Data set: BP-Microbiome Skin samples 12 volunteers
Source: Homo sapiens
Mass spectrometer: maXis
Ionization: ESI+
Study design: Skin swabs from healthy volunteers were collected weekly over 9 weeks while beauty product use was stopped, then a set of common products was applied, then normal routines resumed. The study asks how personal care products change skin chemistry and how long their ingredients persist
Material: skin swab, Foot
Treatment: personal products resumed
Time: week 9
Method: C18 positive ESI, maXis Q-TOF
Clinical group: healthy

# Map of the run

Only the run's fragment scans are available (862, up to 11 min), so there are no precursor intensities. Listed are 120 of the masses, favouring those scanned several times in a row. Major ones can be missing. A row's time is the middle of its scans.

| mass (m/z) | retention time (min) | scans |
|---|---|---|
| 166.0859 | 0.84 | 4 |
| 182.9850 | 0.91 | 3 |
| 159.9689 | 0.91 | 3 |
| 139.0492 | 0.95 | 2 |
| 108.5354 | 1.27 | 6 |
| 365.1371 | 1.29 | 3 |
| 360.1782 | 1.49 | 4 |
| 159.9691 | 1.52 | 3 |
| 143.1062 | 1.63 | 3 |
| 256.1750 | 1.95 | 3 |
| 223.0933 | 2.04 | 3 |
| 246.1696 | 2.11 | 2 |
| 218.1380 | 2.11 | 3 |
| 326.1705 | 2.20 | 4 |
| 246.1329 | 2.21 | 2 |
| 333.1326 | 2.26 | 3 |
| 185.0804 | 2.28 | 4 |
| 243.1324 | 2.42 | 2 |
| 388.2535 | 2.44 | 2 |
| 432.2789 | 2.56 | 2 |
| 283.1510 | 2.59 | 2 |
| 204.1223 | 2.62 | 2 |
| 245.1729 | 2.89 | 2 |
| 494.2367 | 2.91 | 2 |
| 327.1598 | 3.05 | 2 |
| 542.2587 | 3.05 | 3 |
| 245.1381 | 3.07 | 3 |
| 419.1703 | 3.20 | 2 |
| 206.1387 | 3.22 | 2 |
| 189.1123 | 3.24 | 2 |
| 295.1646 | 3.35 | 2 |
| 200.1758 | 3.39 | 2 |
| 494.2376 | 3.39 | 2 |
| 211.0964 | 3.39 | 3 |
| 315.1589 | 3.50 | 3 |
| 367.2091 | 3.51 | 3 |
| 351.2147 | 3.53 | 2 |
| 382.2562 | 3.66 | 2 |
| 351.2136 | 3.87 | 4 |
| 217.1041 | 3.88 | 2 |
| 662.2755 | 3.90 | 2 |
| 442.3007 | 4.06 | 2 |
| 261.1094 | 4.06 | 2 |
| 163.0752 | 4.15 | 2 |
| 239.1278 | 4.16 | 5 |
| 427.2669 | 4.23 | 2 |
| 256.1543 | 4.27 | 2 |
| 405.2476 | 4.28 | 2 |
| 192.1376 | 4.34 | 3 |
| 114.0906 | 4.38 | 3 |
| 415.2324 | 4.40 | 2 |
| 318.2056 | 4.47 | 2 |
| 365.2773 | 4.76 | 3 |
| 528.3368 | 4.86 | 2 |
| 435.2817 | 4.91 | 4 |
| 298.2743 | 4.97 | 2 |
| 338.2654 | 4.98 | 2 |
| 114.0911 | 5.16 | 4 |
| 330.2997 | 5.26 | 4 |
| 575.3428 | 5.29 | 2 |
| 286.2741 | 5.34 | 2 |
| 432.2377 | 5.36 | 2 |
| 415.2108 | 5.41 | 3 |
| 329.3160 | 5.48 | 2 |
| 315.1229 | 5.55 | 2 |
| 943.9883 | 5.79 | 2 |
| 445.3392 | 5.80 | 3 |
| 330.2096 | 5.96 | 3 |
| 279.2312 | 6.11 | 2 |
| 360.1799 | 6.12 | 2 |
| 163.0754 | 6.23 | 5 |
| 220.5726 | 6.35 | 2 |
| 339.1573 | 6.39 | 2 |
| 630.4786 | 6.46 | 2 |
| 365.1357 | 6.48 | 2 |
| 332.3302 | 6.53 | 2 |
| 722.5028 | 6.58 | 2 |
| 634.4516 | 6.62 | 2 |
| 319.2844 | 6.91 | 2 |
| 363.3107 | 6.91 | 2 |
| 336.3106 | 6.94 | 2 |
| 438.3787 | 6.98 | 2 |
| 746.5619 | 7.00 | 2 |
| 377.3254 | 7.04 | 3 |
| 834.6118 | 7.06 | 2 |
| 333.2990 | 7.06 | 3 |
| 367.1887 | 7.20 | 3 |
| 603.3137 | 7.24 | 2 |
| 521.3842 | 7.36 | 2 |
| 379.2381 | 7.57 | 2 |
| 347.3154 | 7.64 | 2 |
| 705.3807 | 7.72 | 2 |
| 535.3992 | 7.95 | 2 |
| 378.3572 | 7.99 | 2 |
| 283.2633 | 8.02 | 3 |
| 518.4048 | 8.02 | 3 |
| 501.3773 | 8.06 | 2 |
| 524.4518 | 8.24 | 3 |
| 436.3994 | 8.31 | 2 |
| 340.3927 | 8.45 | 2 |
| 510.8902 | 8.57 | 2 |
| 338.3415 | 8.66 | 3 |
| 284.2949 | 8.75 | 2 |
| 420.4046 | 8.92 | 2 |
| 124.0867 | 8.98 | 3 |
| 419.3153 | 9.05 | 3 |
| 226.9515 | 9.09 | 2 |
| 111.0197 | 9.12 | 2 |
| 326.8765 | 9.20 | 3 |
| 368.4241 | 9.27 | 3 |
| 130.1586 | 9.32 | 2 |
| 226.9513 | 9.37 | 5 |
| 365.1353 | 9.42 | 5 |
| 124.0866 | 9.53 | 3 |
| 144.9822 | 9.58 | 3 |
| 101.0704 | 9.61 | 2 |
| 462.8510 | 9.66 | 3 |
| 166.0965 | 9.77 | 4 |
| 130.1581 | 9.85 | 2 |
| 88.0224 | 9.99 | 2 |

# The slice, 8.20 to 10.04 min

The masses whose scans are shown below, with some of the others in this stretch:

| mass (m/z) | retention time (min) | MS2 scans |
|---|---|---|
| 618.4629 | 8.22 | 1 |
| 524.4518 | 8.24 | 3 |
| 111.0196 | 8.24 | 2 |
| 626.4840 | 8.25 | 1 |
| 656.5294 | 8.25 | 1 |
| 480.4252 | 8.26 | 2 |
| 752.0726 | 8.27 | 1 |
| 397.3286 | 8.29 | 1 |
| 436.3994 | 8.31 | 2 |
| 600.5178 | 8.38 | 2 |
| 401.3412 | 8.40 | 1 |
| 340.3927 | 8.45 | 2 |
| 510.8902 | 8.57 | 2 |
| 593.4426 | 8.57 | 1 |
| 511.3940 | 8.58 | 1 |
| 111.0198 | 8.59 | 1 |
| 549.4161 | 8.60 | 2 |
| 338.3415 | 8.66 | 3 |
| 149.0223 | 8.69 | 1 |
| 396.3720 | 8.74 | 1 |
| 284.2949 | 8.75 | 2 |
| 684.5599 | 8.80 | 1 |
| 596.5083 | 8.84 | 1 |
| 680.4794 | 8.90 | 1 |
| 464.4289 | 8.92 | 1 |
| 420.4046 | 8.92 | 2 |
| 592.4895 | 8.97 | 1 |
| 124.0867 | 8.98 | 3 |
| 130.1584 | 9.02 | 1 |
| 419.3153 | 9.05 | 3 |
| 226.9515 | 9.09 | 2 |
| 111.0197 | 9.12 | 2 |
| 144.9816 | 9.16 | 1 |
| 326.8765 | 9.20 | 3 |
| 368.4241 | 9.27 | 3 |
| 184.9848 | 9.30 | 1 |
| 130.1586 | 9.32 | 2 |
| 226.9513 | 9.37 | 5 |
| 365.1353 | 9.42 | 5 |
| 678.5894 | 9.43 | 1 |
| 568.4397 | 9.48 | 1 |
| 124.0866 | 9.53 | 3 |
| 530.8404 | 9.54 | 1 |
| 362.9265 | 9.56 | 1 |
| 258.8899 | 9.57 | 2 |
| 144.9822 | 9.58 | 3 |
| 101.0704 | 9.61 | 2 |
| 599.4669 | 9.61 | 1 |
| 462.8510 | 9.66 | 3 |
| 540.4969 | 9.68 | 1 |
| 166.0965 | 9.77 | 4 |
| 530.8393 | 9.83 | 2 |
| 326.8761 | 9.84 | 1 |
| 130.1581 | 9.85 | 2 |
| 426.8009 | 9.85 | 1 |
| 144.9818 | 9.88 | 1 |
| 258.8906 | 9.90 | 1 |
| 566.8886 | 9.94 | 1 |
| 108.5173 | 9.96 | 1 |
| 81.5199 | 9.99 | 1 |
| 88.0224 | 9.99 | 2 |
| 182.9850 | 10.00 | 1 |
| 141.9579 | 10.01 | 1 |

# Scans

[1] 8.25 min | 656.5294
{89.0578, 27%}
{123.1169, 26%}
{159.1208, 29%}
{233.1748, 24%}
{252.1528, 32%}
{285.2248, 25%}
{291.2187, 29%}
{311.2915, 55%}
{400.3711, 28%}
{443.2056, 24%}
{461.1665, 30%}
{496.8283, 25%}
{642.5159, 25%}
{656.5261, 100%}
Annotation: Ion formula probably C34H74NO10+. This scan alone may not settle the call. Much of the strong signal is not assigned to this ion.

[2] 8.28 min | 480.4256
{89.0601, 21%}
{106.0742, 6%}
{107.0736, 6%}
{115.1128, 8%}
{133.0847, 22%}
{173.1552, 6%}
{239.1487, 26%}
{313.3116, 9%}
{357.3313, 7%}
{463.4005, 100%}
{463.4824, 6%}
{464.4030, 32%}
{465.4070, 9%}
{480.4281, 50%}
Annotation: C26H58NO6+; most likely C26H54O6 as [M+NH4]+. No structure assigned. This scan alone may not settle the call.
Candidates for C26H54O6 [M+NH4]+, with the chance of each:
  2-[2-[2-[2-(2-hexadecoxyethoxy)ethoxy]ethoxy]ethoxy]ethanol, CCCCCCCCCCCCCCCCOCCOCCOCCOCCOCCO: 42%
  not listed: 58%
Assigned peaks:
  115.1128 C7H15O+
  239.1487 C10H23O6+
  463.4005 C26H55O6+ (loss of NH3)
  480.4281 C26H58NO6+ precursor

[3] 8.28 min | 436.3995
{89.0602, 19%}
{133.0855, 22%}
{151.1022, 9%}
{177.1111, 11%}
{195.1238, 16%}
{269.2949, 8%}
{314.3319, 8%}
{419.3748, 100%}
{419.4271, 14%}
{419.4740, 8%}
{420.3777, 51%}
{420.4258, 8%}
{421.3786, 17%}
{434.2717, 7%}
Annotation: Ion formula probably C24H54NO5+.
Candidates for C24H50O5 [M+NH4]+, with the chance of each:
  2-[2-[2-(2-hexadecoxyethoxy)ethoxy]ethoxy]ethanol, CCCCCCCCCCCCCCCCOCCOCCOCCOCCO: 40%
  1-[2-[2-[2-(2-octoxyethoxy)ethoxy]ethoxy]ethoxy]octane, CCCCCCCCOCCOCCOCCOCCOCCCCCCCC: 5%
  not listed: 55%
Assigned peaks:
  195.1238 C8H19O5+
  419.3748 C24H51O5+ (loss of NH3)

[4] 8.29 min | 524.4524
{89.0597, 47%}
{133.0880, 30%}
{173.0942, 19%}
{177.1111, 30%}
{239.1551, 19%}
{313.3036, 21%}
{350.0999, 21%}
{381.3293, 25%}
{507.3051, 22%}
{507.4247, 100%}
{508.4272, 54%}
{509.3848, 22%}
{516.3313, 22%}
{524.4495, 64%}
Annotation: Ion formula probably C28H62NO7+. Much of the strong signal is not assigned to this ion.

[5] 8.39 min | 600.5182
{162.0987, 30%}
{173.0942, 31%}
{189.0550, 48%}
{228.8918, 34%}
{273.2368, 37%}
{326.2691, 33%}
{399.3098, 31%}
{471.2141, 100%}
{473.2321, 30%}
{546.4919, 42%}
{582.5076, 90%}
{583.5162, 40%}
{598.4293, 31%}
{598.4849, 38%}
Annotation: Ion formula probably C35H70NO6+. This scan alone may not settle the call. Much of the strong signal is not assigned to this ion.

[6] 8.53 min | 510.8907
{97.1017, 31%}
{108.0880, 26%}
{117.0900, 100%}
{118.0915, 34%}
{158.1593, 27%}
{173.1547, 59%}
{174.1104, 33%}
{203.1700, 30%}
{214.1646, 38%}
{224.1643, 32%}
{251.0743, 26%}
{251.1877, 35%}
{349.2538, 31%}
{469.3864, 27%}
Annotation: Fragments with one fitting formula: 173.1547 C10H21O2+, 97.1017 C7H13+.

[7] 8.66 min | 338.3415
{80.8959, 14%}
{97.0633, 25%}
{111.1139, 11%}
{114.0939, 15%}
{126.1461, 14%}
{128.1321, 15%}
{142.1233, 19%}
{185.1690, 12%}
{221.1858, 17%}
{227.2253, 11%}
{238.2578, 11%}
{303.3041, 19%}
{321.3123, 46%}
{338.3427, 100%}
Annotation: Ion formula probably C22H44NO+.

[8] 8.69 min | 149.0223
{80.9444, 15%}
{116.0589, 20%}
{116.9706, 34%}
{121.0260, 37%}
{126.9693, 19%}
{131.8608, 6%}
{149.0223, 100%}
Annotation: Ion formula probably C8H5O3+. This scan alone may not settle the call.

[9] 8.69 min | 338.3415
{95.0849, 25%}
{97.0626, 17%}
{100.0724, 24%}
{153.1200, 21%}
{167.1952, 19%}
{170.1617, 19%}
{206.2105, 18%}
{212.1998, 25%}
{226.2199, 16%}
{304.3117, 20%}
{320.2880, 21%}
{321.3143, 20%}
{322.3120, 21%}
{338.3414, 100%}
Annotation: Ion formula probably C22H44NO+.

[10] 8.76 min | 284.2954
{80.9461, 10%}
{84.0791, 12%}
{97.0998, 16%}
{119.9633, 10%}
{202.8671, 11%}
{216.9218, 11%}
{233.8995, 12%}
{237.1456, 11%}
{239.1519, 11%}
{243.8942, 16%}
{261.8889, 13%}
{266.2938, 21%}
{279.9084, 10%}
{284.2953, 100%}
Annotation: Ion formula probably C18H38NO+.

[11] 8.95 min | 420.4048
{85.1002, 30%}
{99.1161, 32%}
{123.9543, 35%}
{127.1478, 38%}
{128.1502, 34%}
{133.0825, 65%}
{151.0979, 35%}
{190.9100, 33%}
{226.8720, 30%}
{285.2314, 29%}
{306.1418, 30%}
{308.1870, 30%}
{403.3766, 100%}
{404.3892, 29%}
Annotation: Ion formula probably C24H54NO4+. Much of the strong signal is not assigned to this ion.

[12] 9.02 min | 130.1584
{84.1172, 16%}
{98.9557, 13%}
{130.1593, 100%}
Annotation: Ion formula probably C8H20N+. This scan alone may not settle the call.

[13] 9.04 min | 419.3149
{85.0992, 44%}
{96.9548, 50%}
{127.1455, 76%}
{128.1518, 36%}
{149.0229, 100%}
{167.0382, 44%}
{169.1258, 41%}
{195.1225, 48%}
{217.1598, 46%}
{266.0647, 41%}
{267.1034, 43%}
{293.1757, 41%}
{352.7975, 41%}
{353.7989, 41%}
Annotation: Ion formula probably C26H43O4+. Much of the strong signal is not assigned to this ion.

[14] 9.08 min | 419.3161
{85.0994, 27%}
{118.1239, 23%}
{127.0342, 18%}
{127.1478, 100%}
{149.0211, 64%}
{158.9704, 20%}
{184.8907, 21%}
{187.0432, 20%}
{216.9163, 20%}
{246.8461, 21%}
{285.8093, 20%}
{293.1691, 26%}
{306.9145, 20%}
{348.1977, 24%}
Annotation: Ion formula probably C26H43O4+. Much of the strong signal is not assigned to this ion.

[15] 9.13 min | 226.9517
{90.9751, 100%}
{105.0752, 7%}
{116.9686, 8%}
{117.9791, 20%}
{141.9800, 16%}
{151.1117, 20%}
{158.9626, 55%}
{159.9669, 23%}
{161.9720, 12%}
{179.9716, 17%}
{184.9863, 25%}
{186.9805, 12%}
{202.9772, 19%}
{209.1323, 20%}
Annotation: Likely salt cluster ion. This scan alone may not settle the call.

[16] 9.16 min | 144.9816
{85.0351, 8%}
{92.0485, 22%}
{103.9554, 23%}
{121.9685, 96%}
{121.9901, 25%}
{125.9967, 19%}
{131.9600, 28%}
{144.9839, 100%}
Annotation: Probably not a sample metabolite as such: iron adduct ion, FeC3H7NO2+.

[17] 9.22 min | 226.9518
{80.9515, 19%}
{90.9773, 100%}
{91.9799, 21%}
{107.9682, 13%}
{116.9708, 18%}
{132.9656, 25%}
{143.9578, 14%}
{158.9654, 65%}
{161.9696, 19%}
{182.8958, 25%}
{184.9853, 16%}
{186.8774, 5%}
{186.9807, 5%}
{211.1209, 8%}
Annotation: Likely salt cluster ion. This scan alone may not settle the call.

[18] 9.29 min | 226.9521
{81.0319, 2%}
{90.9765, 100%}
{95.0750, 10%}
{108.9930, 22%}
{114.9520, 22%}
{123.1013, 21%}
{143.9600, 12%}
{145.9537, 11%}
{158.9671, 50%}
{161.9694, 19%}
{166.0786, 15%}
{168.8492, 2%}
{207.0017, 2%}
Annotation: Likely salt cluster ion. This scan alone may not settle the call.

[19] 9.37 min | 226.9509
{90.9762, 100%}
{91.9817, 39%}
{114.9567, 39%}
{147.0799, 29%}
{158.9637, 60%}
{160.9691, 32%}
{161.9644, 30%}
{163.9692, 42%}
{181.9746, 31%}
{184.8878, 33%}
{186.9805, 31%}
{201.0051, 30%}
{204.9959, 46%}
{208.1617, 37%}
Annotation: Likely salt cluster ion. This scan alone may not settle the call.

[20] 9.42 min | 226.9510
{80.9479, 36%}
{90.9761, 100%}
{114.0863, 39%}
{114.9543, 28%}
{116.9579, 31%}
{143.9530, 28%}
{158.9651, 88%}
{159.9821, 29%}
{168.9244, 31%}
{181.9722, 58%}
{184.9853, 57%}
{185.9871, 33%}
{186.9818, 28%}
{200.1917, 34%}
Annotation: Likely salt cluster ion. This scan alone may not settle the call.

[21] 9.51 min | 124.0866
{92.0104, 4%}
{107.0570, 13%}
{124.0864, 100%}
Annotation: The ion is C6H10N3+. This scan alone may not settle the call.

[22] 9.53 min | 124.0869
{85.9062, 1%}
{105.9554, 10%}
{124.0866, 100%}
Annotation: Ion formula probably C6H10N3+.

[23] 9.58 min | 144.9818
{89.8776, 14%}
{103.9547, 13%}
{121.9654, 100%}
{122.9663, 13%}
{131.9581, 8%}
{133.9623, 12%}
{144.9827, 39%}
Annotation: Ion formula probably C5H2N2NaS+. This scan alone may not settle the call. Much of the strong signal is not assigned to this ion.

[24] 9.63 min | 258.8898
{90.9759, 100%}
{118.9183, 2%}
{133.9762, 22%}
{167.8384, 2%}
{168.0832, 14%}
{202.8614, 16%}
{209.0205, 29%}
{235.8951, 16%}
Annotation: Likely inorganic or metal-containing ion. This scan alone may not settle the call.

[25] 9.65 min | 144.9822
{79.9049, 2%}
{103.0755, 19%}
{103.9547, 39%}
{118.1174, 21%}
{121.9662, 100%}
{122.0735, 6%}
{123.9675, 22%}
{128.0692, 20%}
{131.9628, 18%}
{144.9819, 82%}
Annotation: Likely inorganic or metal-containing ion.

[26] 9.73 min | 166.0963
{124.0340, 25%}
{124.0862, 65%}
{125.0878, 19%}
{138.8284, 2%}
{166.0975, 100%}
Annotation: C8H12N3O+; most likely C8H11N3O as [M+H]+. No structure assigned. This scan alone may not settle the call.
Candidates for C8H11N3O [M+H]+, with the chance of each:
  N-(4,6-dimethylpyrimidin-2-yl)acetamide, CC(=O)Nc1nc(C)cc(C)n1: 15%
  not listed: 85%
Assigned peaks:
  124.0862 C6H10N3+ (loss of C2H2O)
  166.0975 C8H12N3O+ precursor

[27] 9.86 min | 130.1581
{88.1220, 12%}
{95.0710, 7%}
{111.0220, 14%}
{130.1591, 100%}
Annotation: Ion formula probably C8H20N+. This scan alone may not settle the call.

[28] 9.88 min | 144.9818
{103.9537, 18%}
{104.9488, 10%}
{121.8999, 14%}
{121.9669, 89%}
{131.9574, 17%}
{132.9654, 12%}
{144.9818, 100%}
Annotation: Likely inorganic or metal-containing ion.

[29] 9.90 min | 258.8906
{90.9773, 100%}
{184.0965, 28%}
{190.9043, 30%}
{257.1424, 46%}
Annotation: Ion formula probably C7H3Cl4O2+. This scan alone may not settle the call. Much of the strong signal is not assigned to this ion.

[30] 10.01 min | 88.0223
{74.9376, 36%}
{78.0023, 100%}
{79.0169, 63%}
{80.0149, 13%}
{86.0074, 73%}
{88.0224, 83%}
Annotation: The ion is C3H6NS+. This scan alone may not settle the call.

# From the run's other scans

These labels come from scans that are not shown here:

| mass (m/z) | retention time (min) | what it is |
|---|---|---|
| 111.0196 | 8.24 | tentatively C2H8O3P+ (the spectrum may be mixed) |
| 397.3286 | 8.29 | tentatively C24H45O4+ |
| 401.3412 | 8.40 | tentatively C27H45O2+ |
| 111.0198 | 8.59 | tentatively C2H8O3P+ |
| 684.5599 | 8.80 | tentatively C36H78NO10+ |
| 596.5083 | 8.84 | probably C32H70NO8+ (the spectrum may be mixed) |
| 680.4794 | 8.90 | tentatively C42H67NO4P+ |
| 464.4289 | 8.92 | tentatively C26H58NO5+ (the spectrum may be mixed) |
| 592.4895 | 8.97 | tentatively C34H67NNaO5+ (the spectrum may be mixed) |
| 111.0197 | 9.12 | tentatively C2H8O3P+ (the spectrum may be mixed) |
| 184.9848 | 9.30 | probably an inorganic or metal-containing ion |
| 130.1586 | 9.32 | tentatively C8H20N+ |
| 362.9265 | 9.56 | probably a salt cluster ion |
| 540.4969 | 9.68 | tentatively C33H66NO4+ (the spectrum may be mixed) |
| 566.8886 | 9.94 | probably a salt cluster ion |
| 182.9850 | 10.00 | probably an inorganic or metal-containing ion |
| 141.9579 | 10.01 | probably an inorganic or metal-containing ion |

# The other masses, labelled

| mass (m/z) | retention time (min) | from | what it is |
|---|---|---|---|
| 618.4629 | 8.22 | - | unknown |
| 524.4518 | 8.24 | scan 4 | tentatively C28H62NO7+ (the spectrum may be mixed), in a PEG-type series, so probably a contaminant |
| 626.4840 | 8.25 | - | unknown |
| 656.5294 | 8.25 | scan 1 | tentatively C34H74NO10+ (the spectrum may be mixed), in a PEG-type series, so probably a contaminant |
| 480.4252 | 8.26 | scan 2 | probably C26H54O6 [M+NH4]+, in a PEG-type series, so probably a contaminant |
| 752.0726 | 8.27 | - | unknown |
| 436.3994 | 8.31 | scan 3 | tentatively C24H54NO5+, in a PEG-type series, so probably a contaminant |
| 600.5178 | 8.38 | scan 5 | tentatively C35H70NO6+ (the spectrum may be mixed) |
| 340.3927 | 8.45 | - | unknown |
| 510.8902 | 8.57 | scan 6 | unknown |
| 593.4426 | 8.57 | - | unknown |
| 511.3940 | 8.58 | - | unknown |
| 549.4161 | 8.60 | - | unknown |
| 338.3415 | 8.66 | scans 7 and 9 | tentatively C22H44NO+ |
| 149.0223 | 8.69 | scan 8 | tentatively C8H5O3+ |
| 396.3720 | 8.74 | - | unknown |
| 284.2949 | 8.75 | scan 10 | tentatively C18H38NO+ |
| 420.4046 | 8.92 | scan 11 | tentatively C24H54NO4+ (the spectrum may be mixed) |
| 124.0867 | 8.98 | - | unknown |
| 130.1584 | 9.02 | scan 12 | tentatively C8H20N+ |
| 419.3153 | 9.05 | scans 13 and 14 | tentatively C26H43O4+ (the spectrum may be mixed) |
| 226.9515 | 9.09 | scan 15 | probably a salt cluster ion |
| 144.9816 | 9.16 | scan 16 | probably an iron adduct ion |
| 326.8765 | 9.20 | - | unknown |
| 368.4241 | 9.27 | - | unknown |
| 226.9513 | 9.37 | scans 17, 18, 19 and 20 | probably a salt cluster ion |
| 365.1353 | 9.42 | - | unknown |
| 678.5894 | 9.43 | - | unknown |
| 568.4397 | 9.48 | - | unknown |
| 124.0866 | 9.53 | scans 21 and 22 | probably C6H10N3+ |
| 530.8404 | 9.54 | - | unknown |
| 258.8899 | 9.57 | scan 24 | probably an inorganic or metal-containing ion |
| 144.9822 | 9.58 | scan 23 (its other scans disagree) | tentatively C5H2N2NaS+ (the spectrum may be mixed) |
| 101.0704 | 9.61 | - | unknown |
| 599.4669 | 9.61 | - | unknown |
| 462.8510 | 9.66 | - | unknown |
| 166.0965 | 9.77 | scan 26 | probably C8H11N3O [M+H]+ |
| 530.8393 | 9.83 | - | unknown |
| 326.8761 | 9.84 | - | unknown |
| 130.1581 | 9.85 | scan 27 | tentatively C8H20N+ |
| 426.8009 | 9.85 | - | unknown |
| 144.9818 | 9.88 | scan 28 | probably an inorganic or metal-containing ion |
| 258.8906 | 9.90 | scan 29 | tentatively C7H3Cl4O2+ (the spectrum may be mixed) |
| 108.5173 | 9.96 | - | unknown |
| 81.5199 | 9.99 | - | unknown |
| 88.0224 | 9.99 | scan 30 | probably C3H6NS+ |